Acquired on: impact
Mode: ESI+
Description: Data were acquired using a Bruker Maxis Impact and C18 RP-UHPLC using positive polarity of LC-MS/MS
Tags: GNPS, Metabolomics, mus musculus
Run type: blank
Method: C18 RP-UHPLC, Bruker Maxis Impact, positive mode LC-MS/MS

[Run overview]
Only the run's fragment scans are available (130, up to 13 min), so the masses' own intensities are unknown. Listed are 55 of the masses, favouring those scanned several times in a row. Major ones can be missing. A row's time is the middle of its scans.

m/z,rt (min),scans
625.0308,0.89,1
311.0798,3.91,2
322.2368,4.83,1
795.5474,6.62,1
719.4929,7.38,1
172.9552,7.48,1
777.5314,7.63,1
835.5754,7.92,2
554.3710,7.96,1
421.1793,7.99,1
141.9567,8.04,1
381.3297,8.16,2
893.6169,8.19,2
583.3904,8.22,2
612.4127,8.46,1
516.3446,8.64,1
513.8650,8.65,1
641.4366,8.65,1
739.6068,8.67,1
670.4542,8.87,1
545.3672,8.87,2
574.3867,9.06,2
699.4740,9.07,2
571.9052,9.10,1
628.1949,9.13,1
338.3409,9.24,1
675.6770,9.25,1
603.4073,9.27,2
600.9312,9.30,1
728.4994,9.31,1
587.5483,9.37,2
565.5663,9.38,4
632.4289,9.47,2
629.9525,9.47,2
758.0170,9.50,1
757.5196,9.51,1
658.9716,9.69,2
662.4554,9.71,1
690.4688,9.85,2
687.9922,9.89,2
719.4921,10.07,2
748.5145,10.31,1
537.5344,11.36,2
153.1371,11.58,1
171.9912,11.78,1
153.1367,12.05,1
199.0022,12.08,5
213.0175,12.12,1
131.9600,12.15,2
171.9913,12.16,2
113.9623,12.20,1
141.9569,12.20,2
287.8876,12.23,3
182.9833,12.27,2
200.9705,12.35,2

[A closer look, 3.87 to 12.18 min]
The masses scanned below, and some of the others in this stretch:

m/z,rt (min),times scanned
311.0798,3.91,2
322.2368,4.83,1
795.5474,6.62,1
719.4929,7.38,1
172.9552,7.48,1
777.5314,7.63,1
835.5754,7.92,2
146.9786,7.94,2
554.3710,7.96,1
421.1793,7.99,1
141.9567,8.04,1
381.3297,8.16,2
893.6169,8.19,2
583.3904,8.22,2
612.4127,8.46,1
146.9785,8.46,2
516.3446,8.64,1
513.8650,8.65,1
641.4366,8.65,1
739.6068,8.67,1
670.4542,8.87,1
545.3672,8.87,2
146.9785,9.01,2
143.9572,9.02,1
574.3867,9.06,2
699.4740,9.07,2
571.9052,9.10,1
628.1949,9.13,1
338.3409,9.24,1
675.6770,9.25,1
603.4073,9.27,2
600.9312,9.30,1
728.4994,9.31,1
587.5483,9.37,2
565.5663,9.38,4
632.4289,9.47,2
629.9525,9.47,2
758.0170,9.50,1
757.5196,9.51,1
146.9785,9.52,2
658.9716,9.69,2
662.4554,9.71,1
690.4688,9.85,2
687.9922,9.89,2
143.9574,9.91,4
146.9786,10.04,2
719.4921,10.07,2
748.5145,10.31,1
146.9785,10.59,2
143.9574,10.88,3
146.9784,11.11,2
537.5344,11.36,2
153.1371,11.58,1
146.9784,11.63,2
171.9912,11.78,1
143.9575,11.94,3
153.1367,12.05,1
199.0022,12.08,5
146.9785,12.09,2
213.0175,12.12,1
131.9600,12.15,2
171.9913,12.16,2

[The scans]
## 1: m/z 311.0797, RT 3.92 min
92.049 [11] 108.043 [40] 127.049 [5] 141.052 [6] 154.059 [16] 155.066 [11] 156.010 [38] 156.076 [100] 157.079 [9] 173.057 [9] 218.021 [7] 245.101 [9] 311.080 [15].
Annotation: Likely Sulfadimethoxine, COc1cc(NS(=O)(=O)c2ccc(N)cc2)nc(OC)n1 (C12H14N4O4S, [M+H]+). (p = 0.79).
Chance of each structure for C12H14N4O4S [M+H]+:
  Sulfadimethoxine, COc1cc(NS(=O)(=O)c2ccc(N)cc2)nc(OC)n1, p=0.79
  sulphamoprine, COc1cc(OC)nc(NS(=O)(=O)c2ccc(N)cc2)n1, p=0.09
  Sulfadoxine, COc1ncnc(NS(=O)(=O)c2ccc(N)cc2)c1OC, p=0.05
  other, p=0.07
Peaks:
  92.049 C6H6N+ (*c1ccc(N)cc1)
  108.043 C6H6NO+
  127.049 C5H7N2O2+
  156.010 C4H4N4OS+•
  156.076 C6H10N3O2+ (*Nc1cc(OC)nc(OC)n1)
  218.021 C6H8N3O4S+ (*S(=O)(=O)Nc1cc(OC)nc(OC)n1)
  245.101 C12H13N4O2+
  311.080 C12H15N4O4S+ (precursor)

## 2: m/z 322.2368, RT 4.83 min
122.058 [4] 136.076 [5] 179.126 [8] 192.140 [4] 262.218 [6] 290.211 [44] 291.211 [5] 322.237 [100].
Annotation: C19H32NO3+; most likely C19H31NO3 as [M+H]+. No structure assigned. A better scan would help confirm this. (p = 0.90).
Chance of each structure for C19H31NO3 [M+H]+:
  Penicolinate D, COC(=O)c1ccc(CCCCCCCCCCC(C)O)cn1, p=0.09
  CCCCCCCCC1CCC(O)c2[nH]c(C)c(OC)c(=O)c21, p=0.03
  other, p=0.88
Peaks:
  136.076 C8H10NO+
  290.211 C18H28NO2+
  322.237 C19H32NO3+ (precursor)

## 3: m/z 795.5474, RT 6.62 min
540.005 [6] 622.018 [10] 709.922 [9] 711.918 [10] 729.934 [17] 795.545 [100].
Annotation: Ion formula probably C39H80NaO14+. This ion alone may not settle the call.

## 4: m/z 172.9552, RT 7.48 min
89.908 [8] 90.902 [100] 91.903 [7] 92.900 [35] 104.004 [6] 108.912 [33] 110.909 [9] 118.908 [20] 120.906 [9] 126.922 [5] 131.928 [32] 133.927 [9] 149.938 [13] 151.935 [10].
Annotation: Likely inorganic or metal-containing ion. (p = 0.80)

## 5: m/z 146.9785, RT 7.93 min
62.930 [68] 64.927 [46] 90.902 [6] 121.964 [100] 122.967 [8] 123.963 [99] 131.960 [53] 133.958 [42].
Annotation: Likely inorganic or metal-containing ion. (p = 0.80)

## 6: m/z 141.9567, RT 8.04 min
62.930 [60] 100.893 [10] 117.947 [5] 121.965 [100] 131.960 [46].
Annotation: Likely inorganic or metal-containing ion. (p = 0.80)

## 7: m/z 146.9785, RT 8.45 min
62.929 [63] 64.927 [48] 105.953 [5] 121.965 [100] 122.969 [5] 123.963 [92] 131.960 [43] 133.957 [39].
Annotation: Likely inorganic or metal-containing ion. (p = 0.80)

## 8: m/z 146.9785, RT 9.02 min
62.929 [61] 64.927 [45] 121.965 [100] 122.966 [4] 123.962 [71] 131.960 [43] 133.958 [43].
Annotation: Likely inorganic or metal-containing ion. (p = 0.80)

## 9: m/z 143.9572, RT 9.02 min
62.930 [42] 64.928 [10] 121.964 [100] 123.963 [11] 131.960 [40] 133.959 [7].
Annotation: Likely inorganic or metal-containing ion. (p = 0.80)

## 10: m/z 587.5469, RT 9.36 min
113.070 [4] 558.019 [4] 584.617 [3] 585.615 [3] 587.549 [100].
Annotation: Ion formula C36H72N2NaO2+; adduct and structure open. This ion alone may not settle the call.

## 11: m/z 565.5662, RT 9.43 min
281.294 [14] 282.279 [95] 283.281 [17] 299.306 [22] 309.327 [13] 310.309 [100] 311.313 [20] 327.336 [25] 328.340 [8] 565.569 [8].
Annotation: Likely N-[2-(hexadecanoylamino)ethyl]octadecanamide, CCCCCCCCCCCCCCCCCC(=O)NCCNC(=O)CCCCCCCCCCCCCCC or a close isomer (C36H72N2O2, [M+H]+). (p = 0.73). Likely class: Fatty Acyls.
Peaks:
  281.294 C18H37N2+
  282.279 C18H36NO+
  299.306 C18H39N2O+
  309.327 C20H41N2+
  310.309 C20H40NO+
  327.336 C20H43N2O+
  565.569 C36H73N2O2+ (precursor)

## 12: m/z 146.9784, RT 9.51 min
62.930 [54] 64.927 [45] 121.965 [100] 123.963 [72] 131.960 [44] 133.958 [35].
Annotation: Likely inorganic or metal-containing ion. (p = 0.80)

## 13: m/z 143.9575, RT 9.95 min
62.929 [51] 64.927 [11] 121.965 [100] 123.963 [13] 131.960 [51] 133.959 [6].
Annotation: Likely inorganic or metal-containing ion. (p = 0.80)

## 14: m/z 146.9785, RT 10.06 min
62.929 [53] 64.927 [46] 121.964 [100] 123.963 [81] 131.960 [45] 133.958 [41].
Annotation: Likely inorganic or metal-containing ion. (p = 0.80)

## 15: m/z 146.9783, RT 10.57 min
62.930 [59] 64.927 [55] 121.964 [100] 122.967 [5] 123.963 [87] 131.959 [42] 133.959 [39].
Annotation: Likely inorganic or metal-containing ion. (p = 0.80)

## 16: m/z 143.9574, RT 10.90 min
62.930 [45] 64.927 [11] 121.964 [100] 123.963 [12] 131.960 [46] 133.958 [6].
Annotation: Likely inorganic or metal-containing ion. (p = 0.80)

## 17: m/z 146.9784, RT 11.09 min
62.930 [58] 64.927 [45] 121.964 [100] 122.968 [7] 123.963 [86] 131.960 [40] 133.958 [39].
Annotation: Likely inorganic or metal-containing ion. (p = 0.80)

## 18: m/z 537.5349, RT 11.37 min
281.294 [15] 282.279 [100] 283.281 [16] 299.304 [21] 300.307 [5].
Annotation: Tentatively N-[2-(hexadecanoylamino)ethyl]hexadecanamide, CCCCCCCCCCCCCCCC(=O)NCCNC(=O)CCCCCCCCCCCCCCC or a related isomer (C34H68N2O2, [M+H]+). (p = 0.68). Likely class: Fatty Acyls.
Peaks:
  281.294 C18H37N2+
  282.279 C18H36NO+
  299.304 C18H39N2O+

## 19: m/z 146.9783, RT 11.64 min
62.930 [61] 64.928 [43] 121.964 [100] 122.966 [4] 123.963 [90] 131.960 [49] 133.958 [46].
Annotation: Likely inorganic or metal-containing ion. (p = 0.80)

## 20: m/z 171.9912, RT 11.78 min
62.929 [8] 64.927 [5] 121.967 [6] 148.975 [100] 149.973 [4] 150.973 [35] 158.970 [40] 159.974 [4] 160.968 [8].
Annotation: Likely inorganic or metal-containing ion. (p = 0.80)

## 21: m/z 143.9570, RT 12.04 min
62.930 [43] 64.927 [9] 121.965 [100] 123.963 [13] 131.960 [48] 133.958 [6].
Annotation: Likely inorganic or metal-containing ion. (p = 0.80)

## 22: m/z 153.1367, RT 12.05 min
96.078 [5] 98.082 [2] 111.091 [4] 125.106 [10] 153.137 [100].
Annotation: Ion formula probably C9H17N2+. (p = 0.81).
Peaks:
  111.091 C6H11N2+
  125.106 C7H13N2+
  153.137 C9H17N2+ (precursor)

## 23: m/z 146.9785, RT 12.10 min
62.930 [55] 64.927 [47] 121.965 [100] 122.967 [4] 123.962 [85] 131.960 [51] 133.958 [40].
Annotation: Likely inorganic or metal-containing ion. (p = 0.80)

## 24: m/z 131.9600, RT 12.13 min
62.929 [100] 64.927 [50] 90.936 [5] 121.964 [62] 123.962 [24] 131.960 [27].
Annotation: Likely inorganic or metal-containing ion. (p = 0.80)

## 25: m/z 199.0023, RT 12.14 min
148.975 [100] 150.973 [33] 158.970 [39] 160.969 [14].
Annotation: Likely inorganic or metal-containing ion. (p = 0.80)

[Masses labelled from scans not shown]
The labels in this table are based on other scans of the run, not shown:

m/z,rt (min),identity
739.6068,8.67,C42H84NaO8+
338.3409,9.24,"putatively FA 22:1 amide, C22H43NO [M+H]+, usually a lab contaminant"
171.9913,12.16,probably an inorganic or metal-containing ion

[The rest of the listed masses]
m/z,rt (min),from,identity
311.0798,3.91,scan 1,"likely Sulfadimethoxine, C12H14N4O4S [M+H]+, often an added standard"
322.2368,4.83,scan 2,probably C19H31NO3 [M+H]+
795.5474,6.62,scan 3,tentatively C39H80NaO14+
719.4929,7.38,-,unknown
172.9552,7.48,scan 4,probably an inorganic or metal-containing ion
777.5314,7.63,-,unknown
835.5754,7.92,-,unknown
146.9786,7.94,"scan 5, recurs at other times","probably an inorganic or metal-containing ion (perhaps background, or a peak's tail)"
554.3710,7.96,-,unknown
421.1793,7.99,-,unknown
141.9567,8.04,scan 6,probably an inorganic or metal-containing ion
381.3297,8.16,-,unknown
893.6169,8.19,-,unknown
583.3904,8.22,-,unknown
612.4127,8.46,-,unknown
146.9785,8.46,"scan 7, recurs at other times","probably an inorganic or metal-containing ion (perhaps background, or a peak's tail)"
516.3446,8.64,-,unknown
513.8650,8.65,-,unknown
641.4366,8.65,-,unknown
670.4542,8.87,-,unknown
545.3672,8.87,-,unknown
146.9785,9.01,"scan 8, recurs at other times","probably an inorganic or metal-containing ion (perhaps background, or a peak's tail)"
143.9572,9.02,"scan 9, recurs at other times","probably an inorganic or metal-containing ion (perhaps background, or a peak's tail)"
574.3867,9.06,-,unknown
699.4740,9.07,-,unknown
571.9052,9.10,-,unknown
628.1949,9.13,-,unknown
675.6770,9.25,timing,"probably [2M+H]+ of the molecule that gives 338.3409 (putatively FA 22:1 amide), usually a lab contaminant"
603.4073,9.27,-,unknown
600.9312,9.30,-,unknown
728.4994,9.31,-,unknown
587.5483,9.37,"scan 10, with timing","probably [M+Na]+ of the molecule that gives 565.5663 (likely N-[2-(hexadecanoylamino)ethyl]octadecanamide or an isomer), usually a lab contaminant"
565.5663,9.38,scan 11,"likely N-[2-(hexadecanoylamino)ethyl]octadecanamide or an isomer, C36H72N2O2 [M+H]+, usually a lab contaminant"
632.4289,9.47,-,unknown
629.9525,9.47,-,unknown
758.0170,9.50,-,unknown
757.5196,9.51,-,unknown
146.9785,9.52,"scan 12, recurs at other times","probably an inorganic or metal-containing ion (perhaps background, or a peak's tail)"
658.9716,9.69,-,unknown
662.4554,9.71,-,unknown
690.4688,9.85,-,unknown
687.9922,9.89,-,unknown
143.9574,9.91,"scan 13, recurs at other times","probably an inorganic or metal-containing ion (perhaps background, or a peak's tail)"
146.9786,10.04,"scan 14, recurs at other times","probably an inorganic or metal-containing ion (perhaps background, or a peak's tail)"
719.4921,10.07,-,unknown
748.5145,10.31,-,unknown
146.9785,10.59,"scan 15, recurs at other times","probably an inorganic or metal-containing ion (perhaps background, or a peak's tail)"
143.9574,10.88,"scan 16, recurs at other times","probably an inorganic or metal-containing ion (perhaps background, or a peak's tail)"
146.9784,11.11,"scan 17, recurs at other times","probably an inorganic or metal-containing ion (perhaps background, or a peak's tail)"
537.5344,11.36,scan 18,"tentatively N-[2-(hexadecanoylamino)ethyl]hexadecanamide or an isomer, C34H68N2O2 [M+H]+, usually a lab contaminant"
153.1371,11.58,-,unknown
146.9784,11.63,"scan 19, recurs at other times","probably an inorganic or metal-containing ion (perhaps background, or a peak's tail)"
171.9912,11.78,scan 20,probably an inorganic or metal-containing ion
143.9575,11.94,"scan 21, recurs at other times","probably an inorganic or metal-containing ion (perhaps background, or a peak's tail)"
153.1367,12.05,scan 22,tentatively C9H17N2+
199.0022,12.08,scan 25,probably an inorganic or metal-containing ion
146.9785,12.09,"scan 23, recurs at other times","probably an inorganic or metal-containing ion (perhaps background, or a peak's tail)"
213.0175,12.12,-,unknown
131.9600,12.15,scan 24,probably an inorganic or metal-containing ion

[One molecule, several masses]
- At 9.24 min, 2 masses probably come from one molecule, putatively FA 22:1 amide (C22H43NO), usually a lab contaminant: 338.3409 [M+H]+ and 675.6770 [2M+H]+.
- At 9.38 min, 2 masses probably come from one molecule, likely N-[2-(hexadecanoylamino)ethyl]octadecanamide or an isomer (C36H72N2O2), usually a lab contaminant: 565.5663 [M+H]+ and 587.5483 [M+Na]+.